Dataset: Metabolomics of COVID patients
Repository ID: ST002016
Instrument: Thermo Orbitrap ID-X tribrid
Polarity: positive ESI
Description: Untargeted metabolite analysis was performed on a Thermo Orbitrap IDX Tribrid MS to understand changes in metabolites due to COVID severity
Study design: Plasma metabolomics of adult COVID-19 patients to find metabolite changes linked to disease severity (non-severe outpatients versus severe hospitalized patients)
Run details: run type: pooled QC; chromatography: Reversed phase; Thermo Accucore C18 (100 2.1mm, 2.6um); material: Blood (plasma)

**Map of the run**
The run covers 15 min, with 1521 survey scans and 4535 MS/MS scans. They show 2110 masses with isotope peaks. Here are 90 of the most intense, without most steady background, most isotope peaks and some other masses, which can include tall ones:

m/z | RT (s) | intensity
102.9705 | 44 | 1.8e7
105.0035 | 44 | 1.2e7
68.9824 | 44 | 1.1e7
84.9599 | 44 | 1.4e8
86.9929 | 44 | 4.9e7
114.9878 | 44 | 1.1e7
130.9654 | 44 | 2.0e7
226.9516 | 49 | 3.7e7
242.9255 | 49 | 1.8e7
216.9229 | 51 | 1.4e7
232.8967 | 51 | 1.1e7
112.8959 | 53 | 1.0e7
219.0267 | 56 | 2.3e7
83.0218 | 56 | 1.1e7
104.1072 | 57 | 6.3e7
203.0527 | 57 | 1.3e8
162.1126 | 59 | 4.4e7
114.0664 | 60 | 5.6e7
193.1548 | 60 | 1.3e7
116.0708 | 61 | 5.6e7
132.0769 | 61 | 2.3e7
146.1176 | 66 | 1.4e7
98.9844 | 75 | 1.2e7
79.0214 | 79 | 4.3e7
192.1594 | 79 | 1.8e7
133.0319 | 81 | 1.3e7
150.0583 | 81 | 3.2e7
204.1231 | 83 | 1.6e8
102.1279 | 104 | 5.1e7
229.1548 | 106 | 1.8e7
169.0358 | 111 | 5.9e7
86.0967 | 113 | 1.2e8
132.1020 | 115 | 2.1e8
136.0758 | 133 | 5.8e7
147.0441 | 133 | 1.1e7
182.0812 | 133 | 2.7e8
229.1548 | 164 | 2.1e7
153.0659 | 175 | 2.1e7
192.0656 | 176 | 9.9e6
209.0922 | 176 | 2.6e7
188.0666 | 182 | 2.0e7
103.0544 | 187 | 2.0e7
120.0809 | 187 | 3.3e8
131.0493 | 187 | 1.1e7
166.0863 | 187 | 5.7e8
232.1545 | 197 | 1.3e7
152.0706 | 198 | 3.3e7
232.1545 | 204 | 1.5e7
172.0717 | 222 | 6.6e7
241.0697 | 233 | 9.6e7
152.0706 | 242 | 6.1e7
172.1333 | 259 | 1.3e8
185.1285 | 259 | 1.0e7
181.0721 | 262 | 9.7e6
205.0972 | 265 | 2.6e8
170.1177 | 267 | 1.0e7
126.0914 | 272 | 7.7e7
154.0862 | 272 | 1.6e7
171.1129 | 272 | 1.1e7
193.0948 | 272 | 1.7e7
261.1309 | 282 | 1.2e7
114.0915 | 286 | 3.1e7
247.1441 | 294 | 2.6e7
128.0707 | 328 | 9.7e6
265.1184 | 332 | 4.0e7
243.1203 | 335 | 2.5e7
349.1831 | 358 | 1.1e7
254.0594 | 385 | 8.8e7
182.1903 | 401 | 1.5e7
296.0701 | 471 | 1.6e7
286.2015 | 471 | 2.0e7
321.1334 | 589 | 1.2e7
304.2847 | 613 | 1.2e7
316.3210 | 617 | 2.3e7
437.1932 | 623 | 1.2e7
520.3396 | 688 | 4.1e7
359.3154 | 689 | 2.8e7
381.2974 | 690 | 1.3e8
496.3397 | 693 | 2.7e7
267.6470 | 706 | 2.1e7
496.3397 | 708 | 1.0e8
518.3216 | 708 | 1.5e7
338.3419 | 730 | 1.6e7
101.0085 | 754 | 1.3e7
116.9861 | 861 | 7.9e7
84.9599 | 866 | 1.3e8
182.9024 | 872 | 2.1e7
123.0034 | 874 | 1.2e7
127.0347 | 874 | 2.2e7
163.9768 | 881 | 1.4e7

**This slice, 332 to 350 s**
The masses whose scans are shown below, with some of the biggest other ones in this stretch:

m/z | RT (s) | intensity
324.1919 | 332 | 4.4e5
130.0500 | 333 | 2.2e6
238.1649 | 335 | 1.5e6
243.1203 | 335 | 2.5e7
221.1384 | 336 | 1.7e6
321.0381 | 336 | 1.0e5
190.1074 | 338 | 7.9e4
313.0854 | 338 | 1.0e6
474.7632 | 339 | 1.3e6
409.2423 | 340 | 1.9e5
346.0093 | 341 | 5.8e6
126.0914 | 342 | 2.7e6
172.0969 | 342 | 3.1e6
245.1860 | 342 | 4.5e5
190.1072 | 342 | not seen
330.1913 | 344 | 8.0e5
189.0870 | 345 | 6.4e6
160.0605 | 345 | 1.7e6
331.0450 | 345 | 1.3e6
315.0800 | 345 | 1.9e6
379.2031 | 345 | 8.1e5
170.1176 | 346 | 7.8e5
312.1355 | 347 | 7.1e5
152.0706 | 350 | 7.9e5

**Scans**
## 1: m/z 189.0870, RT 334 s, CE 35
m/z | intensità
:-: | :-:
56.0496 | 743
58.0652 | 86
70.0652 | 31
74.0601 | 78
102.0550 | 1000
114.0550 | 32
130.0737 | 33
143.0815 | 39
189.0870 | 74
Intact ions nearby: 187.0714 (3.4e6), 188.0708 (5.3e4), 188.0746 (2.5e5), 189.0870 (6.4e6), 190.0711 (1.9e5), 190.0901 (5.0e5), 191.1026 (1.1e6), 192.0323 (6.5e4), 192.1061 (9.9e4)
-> Composition C7H13N2O4+; not identified further. Likely class: Carboxylic acids and derivatives. May be an in-source fragment.
Annotated peaks:
  56.0496 = C3H6N+
  58.0652 = C3H8N+
  74.0601 = C3H8NO+
  102.0550 = C4H8NO2+
  189.0870 = C7H13N2O4+ (precursor)

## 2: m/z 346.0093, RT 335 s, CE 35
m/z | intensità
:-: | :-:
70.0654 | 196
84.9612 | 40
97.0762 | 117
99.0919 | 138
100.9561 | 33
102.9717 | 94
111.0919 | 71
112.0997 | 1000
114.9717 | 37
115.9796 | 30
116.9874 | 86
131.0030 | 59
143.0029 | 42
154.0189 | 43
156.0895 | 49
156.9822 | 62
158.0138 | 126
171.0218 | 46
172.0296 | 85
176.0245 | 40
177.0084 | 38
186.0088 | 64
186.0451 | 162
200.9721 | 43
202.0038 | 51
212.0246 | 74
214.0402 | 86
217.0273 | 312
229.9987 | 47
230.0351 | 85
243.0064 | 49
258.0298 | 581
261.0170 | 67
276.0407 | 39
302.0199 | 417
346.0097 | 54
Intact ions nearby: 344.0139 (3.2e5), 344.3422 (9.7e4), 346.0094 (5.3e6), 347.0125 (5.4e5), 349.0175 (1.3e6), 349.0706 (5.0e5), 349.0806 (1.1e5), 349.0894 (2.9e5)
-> Precursor loses CO2 to 302.0199. Fragments with one fitting formula: 111.0919 C6H11N2+, 99.0919 C5H11N2+, 97.0762 C5H9N2+, 70.0654 C4H8N+. Often a marker: 70.0654 (proline immonium); isomers are possible. No formula scored well. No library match.

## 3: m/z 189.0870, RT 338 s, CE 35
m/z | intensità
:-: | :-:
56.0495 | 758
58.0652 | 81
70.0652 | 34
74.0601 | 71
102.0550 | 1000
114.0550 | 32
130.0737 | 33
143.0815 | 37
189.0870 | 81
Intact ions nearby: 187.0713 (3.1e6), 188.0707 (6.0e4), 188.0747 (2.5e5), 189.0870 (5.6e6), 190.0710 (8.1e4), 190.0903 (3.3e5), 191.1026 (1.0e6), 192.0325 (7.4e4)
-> Composition C7H13N2O4+; not identified further. Likely class: Carboxylic acids and derivatives. May be an in-source fragment.
Annotated peaks:
  56.0495 = C3H6N+
  58.0652 = C3H8N+
  74.0601 = C3H8NO+
  102.0550 = C4H8NO2+
  189.0870 = C7H13N2O4+ (precursor)

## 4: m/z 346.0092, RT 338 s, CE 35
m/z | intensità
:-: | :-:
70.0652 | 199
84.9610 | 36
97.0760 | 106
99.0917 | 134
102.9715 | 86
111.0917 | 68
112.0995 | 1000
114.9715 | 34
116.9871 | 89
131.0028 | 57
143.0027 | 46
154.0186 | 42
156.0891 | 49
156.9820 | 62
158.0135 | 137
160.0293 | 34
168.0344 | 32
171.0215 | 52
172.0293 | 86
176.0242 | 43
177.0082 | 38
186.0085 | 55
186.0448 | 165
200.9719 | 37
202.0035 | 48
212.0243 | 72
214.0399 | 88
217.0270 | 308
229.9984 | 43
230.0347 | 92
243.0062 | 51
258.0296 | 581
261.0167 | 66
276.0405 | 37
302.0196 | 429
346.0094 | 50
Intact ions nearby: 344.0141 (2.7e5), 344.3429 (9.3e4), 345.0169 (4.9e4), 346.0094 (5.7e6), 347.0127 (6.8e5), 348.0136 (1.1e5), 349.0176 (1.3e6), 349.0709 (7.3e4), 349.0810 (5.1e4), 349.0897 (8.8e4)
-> Precursor loses CO2 to 302.0196. Fragments with one fitting formula: 111.0917 C6H11N2+, 99.0917 C5H11N2+, 97.0760 C5H9N2+, 70.0652 C4H8N+. Often a marker: 70.0652 (proline immonium); isomers are possible. No formula scored well. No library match.

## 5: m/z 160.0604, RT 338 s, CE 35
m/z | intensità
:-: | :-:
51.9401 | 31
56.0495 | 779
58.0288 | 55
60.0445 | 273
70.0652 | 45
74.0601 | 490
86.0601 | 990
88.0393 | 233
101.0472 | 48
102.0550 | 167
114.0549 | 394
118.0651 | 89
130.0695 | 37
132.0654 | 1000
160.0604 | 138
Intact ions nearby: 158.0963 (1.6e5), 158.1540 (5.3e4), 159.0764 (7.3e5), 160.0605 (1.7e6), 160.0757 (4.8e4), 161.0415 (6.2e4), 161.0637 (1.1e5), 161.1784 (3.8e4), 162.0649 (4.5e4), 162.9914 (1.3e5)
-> Composition C6H10NO4+; not identified further. Likely class: Carboxylic acids and derivatives. May be an in-source fragment.
Annotated peaks:
  56.0495 = C3H6N+
  58.0288 = C2H4NO+
  60.0445 = C2H6NO+
  70.0652 = C4H8N+
  74.0601 = C3H8NO+
  86.0601 = C4H8NO+
  88.0393 = C3H6NO2+
  102.0550 = C4H8NO2+
  114.0549 = C5H8NO2+
  132.0654 = C5H10NO3+
  160.0604 = C6H10NO4+ (precursor)

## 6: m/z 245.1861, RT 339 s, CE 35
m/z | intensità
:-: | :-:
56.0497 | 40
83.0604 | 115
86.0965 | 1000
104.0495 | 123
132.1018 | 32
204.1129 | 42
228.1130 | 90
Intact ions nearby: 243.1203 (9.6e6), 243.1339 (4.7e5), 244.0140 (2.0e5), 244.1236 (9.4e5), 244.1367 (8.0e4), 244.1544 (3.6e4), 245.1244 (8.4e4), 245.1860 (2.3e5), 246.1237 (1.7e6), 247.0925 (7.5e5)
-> [M+H]+ of C12H24N2O3; probably H-Ile-Leu-OH, CCC(C)C(N)C(=O)NC(CC(C)C)C(=O)O or a near isomer. Likely class: Carboxylic acids and derivatives.
Annotated peaks:
  56.0497 = C3H6N+
  83.0604 = C4H7N2+
  86.0965 = C5H12N+
  104.0495 = C7H6N+

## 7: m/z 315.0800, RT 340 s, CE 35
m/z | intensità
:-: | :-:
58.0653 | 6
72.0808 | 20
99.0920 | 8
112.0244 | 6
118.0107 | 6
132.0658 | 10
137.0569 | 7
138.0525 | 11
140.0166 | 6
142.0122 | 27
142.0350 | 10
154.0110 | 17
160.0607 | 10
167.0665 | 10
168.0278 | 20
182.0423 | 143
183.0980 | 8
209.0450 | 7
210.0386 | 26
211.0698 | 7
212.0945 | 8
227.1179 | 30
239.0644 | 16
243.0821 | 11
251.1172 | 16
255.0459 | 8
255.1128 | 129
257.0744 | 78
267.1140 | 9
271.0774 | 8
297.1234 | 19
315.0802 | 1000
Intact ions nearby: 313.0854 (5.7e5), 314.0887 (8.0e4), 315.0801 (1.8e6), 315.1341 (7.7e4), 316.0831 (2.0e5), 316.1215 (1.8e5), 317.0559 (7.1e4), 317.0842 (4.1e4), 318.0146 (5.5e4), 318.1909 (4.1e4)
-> Tentatively EDTA, O=C(O)CN(CCN(CC(=O)O)CC(=O)O)CC(=O)O (C10H16N2O8, [M+Na]+). Likely class: Carboxylic acids and derivatives.
Candidates for C10H16N2O8 [M+Na]+, with the chance of each:
  0.58 EDTA, O=C(O)CN(CCN(CC(=O)O)CC(=O)O)CC(=O)O
  0.04 C=COON(CCN(CC(=O)O)CC(=O)O)OOC=C
  0.38 other
Annotated peaks:
  58.0653 = C3H8N+
  72.0808 = C4H10N+
  99.0920 = C5H11N2+
  112.0244 = CH6NO5+
  118.0107 = CH5NNaO4+
  132.0658 = C5H10NO3+
  137.0569 = C6H10NaO2+
  138.0525 = C5H9NNaO2+
  142.0350 = C2H8NO6+
  154.0110 = C4H5NNaO4+
  160.0607 = C6H10NO4+
  167.0665 = C4H11N2O5+
  182.0423 = C6H9NNaO4+
  211.0698 = C7H12N2NaO4+
  239.0644 = C8H12N2NaO5+
  243.0821 = C6H15N2O8+
  257.0744 = C8H14N2NaO6+
  315.0802 = C10H16N2NaO8+ (precursor)

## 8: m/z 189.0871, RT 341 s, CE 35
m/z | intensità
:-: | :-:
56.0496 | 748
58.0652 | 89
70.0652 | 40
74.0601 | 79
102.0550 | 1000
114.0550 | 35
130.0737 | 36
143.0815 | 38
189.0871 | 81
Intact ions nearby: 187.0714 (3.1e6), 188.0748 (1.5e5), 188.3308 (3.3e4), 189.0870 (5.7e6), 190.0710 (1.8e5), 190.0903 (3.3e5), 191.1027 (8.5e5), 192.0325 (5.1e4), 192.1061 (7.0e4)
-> Composition C7H13N2O4+; not identified further. Likely class: Carboxylic acids and derivatives. May be an in-source fragment.
Annotated peaks:
  56.0496 = C3H6N+
  58.0652 = C3H8N+
  70.0652 = C4H8N+
  74.0601 = C3H8NO+
  102.0550 = C4H8NO2+
  189.0871 = C7H13N2O4+ (precursor)

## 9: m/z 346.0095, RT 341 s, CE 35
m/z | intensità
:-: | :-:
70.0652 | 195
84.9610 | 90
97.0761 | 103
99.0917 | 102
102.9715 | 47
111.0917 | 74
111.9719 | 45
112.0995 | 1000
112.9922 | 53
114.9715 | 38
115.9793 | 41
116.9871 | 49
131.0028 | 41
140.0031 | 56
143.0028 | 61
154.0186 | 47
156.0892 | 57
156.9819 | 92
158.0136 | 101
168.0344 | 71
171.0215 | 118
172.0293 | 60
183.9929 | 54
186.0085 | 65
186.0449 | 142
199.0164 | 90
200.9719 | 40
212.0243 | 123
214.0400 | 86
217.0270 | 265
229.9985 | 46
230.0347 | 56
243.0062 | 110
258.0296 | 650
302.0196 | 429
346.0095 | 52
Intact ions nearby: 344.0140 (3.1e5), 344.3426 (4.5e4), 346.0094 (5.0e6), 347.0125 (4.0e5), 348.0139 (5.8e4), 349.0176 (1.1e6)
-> Precursor loses CO2 to 302.0196. Fragments with one fitting formula: 111.0917 C6H11N2+, 99.0917 C5H11N2+, 97.0761 C5H9N2+, 70.0652 C4H8N+. Often a marker: 70.0652 (proline immonium); isomers are possible. No formula scored well. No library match.

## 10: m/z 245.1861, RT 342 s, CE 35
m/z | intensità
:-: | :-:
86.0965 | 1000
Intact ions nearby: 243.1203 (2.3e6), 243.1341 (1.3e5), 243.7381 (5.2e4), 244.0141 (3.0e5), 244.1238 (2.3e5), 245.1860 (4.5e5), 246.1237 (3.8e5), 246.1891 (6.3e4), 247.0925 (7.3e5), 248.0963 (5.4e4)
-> Ion C12H25N2O3+, likely [M+H]+ of C12H24N2O3; structure open. Likely class: Carboxylic acids and derivatives.
Candidates for C12H24N2O3 [M+H]+, with the chance of each:
  0.06 Isoleucylisoleucine, CCC(C)C(N)C(=O)NC(C(=O)O)C(C)CC
  0.05 Leucylleucine, CC(C)CC(N)C(=O)NC(CC(C)C)C(=O)O
  0.05 H-Leu-Ile-OH, CCC(C)C(NC(=O)C(N)CC(C)C)C(=O)O
  0.04 H-Ile-Leu-OH, CCC(C)C(N)C(=O)NC(CC(C)C)C(=O)O
  0.80 other
Annotated peaks:
  86.0965 = C5H12N+

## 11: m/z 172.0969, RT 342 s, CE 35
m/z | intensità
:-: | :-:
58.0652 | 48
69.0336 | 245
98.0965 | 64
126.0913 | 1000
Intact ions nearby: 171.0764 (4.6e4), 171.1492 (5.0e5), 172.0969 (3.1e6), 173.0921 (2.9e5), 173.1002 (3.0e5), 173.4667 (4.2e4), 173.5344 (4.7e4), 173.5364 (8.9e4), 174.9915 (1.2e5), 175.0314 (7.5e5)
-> Putatively Levetiracetam acid (C8H13NO3, [M+H]+): O=C1CCCN1C(CC)C(=O)O.
Annotated peaks:
  58.0652 = C3H8N+
  69.0336 = C4H5O+
  98.0965 = C6H12N+
  126.0913 = C7H12NO+

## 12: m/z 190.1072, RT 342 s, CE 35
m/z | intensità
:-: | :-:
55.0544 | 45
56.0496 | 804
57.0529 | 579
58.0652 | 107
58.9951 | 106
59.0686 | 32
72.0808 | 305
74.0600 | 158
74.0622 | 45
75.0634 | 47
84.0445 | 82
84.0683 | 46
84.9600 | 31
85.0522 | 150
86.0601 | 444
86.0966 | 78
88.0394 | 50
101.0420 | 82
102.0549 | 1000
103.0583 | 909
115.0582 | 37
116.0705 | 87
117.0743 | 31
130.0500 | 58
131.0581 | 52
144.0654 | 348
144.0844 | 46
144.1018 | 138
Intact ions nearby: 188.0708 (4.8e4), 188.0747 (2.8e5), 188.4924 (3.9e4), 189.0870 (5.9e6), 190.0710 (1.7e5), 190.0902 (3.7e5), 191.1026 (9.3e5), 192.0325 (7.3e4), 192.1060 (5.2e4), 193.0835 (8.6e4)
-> Composition C8H16NO4+; not identified further. Likely class: Carboxylic acids and derivatives.
Annotated peaks:
  55.0544 = C4H7+
  56.0496 = C3H6N+
  58.0652 = C3H8N+
  72.0808 = C4H10N+
  74.0600 = C3H8NO+
  84.0445 = C4H6NO+
  86.0601 = C4H8NO+
  86.0966 = C5H12N+
  88.0394 = C3H6NO2+
  102.0549 = C4H8NO2+
  116.0705 = C5H10NO2+
  130.0500 = C5H8NO3+
  144.0654 = C6H10NO3+
  144.1018 = C7H14NO2+

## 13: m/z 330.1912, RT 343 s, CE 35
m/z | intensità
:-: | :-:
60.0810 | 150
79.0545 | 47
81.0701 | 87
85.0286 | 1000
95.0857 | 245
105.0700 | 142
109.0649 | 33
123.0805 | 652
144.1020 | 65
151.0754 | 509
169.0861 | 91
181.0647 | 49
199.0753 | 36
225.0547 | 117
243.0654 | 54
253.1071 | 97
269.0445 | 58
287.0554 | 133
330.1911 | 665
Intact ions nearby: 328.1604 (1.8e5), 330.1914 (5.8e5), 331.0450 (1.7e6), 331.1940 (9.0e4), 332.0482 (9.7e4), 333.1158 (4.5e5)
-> [M+H]+ of CAR 9:2;O2, C16H27NO6 (rule-based lipid annotation).
Annotated peaks:
  60.0810 = C3H10N+
  79.0545 = C6H7+
  81.0701 = C6H9+
  85.0286 = C4H5O2+
  95.0857 = C7H11+
  105.0700 = C8H9+
  123.0805 = C8H11O+
  144.1020 = C7H14NO2+
  151.0754 = C9H11O2+
  169.0861 = C9H13O3+
  181.0647 = C13H9O+
  253.1071 = C13H17O5+
  330.1911 = C16H28NO6+ (precursor)

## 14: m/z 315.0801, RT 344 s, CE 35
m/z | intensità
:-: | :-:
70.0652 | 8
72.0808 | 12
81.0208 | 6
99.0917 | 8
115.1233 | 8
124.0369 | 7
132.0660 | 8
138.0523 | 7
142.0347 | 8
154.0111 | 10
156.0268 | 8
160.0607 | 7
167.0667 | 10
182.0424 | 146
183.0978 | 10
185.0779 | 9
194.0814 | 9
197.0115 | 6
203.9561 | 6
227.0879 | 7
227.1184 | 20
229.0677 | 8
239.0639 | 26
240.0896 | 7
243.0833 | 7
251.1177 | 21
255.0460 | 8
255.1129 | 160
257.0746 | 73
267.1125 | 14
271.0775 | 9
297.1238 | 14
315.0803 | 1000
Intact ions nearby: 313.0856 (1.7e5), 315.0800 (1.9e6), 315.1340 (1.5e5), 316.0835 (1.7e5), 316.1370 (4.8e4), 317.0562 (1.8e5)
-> Composition C10H16N2NaO8+; not identified further. Likely class: Carboxylic acids and derivatives.
Annotated peaks:
  70.0652 = C4H8N+
  72.0808 = C4H10N+
  99.0917 = C5H11N2+
  115.1233 = C6H15N2+
  124.0369 = C4H7NNaO2+
  132.0660 = C5H10NO3+
  138.0523 = C5H9NNaO2+
  142.0347 = C2H8NO6+
  154.0111 = C4H5NNaO4+
  156.0268 = C4H7NNaO4+
  160.0607 = C6H10NO4+
  167.0667 = C4H11N2O5+
  182.0424 = C6H9NNaO4+
  227.0879 = C6H15N2O7+
  239.0639 = C8H12N2NaO5+
  257.0746 = C8H14N2NaO6+
  315.0803 = C10H16N2NaO8+ (precursor)

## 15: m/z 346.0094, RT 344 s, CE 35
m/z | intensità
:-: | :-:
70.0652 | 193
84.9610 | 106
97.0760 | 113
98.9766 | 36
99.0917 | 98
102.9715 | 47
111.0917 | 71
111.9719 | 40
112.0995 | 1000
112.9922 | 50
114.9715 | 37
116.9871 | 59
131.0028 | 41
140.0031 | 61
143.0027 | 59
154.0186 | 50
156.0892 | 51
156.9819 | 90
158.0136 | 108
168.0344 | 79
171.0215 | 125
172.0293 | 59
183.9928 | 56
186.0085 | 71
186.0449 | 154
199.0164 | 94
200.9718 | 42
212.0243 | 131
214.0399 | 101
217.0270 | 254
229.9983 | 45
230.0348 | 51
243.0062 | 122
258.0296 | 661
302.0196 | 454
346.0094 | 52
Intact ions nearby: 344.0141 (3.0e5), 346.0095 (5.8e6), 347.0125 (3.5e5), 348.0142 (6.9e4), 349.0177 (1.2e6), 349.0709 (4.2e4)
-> Precursor loses CO2 to 302.0196. Fragments with one fitting formula: 111.0917 C6H11N2+, 99.0917 C5H11N2+, 97.0760 C5H9N2+, 70.0652 C4H8N+. Often a marker: 70.0652 (proline immonium); isomers are possible. No formula scored well. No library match.

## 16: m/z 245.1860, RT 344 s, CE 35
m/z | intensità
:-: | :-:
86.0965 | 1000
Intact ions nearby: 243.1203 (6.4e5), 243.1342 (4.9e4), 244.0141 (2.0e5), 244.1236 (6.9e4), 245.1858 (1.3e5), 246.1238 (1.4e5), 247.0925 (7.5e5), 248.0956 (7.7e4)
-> Ion C12H25N2O3+, likely [M+H]+ of C12H24N2O3; structure open. Likely class: Carboxylic acids and derivatives.
Annotated peaks:
  86.0965 = C5H12N+

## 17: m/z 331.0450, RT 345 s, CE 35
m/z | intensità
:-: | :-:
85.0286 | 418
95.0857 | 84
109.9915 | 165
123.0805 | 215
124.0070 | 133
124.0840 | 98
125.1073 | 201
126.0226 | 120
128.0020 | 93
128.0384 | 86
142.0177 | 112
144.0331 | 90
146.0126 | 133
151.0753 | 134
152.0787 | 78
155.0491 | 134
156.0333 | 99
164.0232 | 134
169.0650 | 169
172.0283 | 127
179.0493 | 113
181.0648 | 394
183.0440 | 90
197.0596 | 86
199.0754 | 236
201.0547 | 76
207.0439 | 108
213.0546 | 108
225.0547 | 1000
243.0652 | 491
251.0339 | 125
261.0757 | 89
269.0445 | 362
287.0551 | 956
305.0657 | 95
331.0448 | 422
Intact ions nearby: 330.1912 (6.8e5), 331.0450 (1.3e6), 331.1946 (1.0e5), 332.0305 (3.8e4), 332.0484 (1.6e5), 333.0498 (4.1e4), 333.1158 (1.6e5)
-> Probably not a sample metabolite as such: calcium adduct ion, CaC10H15N2O8+.

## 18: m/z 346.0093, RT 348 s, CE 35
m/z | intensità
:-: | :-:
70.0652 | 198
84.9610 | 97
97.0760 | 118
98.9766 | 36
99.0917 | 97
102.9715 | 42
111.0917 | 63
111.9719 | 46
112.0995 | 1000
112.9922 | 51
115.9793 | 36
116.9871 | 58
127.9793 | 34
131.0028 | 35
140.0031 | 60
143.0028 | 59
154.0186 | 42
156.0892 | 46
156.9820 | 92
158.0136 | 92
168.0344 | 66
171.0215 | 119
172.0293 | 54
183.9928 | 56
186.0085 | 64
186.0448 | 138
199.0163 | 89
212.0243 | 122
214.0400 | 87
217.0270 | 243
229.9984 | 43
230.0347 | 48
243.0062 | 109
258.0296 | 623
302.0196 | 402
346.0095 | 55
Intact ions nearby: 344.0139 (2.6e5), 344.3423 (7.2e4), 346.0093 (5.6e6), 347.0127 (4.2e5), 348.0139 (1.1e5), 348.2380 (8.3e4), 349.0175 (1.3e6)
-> Precursor loses CO2 to 302.0196. Fragments with one fitting formula: 111.0917 C6H11N2+, 99.0917 C5H11N2+, 97.0760 C5H9N2+, 70.0652 C4H8N+. Often a marker: 70.0652 (proline immonium); isomers are possible. No formula scored well. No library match.

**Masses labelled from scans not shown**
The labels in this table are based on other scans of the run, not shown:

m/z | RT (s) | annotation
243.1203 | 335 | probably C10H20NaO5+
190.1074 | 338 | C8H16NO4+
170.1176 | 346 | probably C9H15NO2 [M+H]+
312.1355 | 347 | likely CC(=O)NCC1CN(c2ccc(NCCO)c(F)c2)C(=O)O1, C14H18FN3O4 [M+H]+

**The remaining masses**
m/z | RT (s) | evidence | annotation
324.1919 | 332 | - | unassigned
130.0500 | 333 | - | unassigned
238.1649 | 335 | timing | probably [M+NH4]+ of the molecule that gives 243.1203 (C10H20O5)
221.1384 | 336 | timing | probably [M+H]+ of the molecule that gives 243.1203 (C10H20O5)
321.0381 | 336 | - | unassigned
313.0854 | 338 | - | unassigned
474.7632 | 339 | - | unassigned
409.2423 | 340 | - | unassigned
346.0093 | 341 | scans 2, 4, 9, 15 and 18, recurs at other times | unassigned (perhaps background, or a peak's tail)
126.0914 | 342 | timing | probably an in-source fragment of the molecule that gives 172.0969 (putatively Levetiracetam acid)
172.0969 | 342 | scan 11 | putatively Levetiracetam acid, C8H13NO3 [M+H]+
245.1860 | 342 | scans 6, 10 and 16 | likely H-Ile-Leu-OH or an isomer, C12H24N2O3 [M+H]+
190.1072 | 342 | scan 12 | C8H16NO4+ (not in the survey scan, so doubtful)
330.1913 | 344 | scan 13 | CAR 9:2;O2, C16H27NO6 [M+H]+
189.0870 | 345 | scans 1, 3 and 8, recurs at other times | C7H13N2O4+ (perhaps background, or a peak's tail)
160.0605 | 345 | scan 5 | C6H10NO4+
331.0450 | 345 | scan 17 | probably a calcium adduct ion
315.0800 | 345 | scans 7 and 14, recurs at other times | tentatively EDTA, C10H16N2O8 [M+Na]+, usually a lab contaminant (perhaps background, or a peak's tail)
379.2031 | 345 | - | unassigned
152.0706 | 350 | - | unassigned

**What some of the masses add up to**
- At 335 s, 3 masses probably come from one molecule, C10H20O5: 243.1203 [M+Na]+, 221.1384 [M+H]+ and 238.1649 [M+NH4]+.
- At 342 s, 2 masses probably come from one molecule, putatively Levetiracetam acid (C8H13NO3): 172.0969 [M+H]+ and 126.0914 fragment.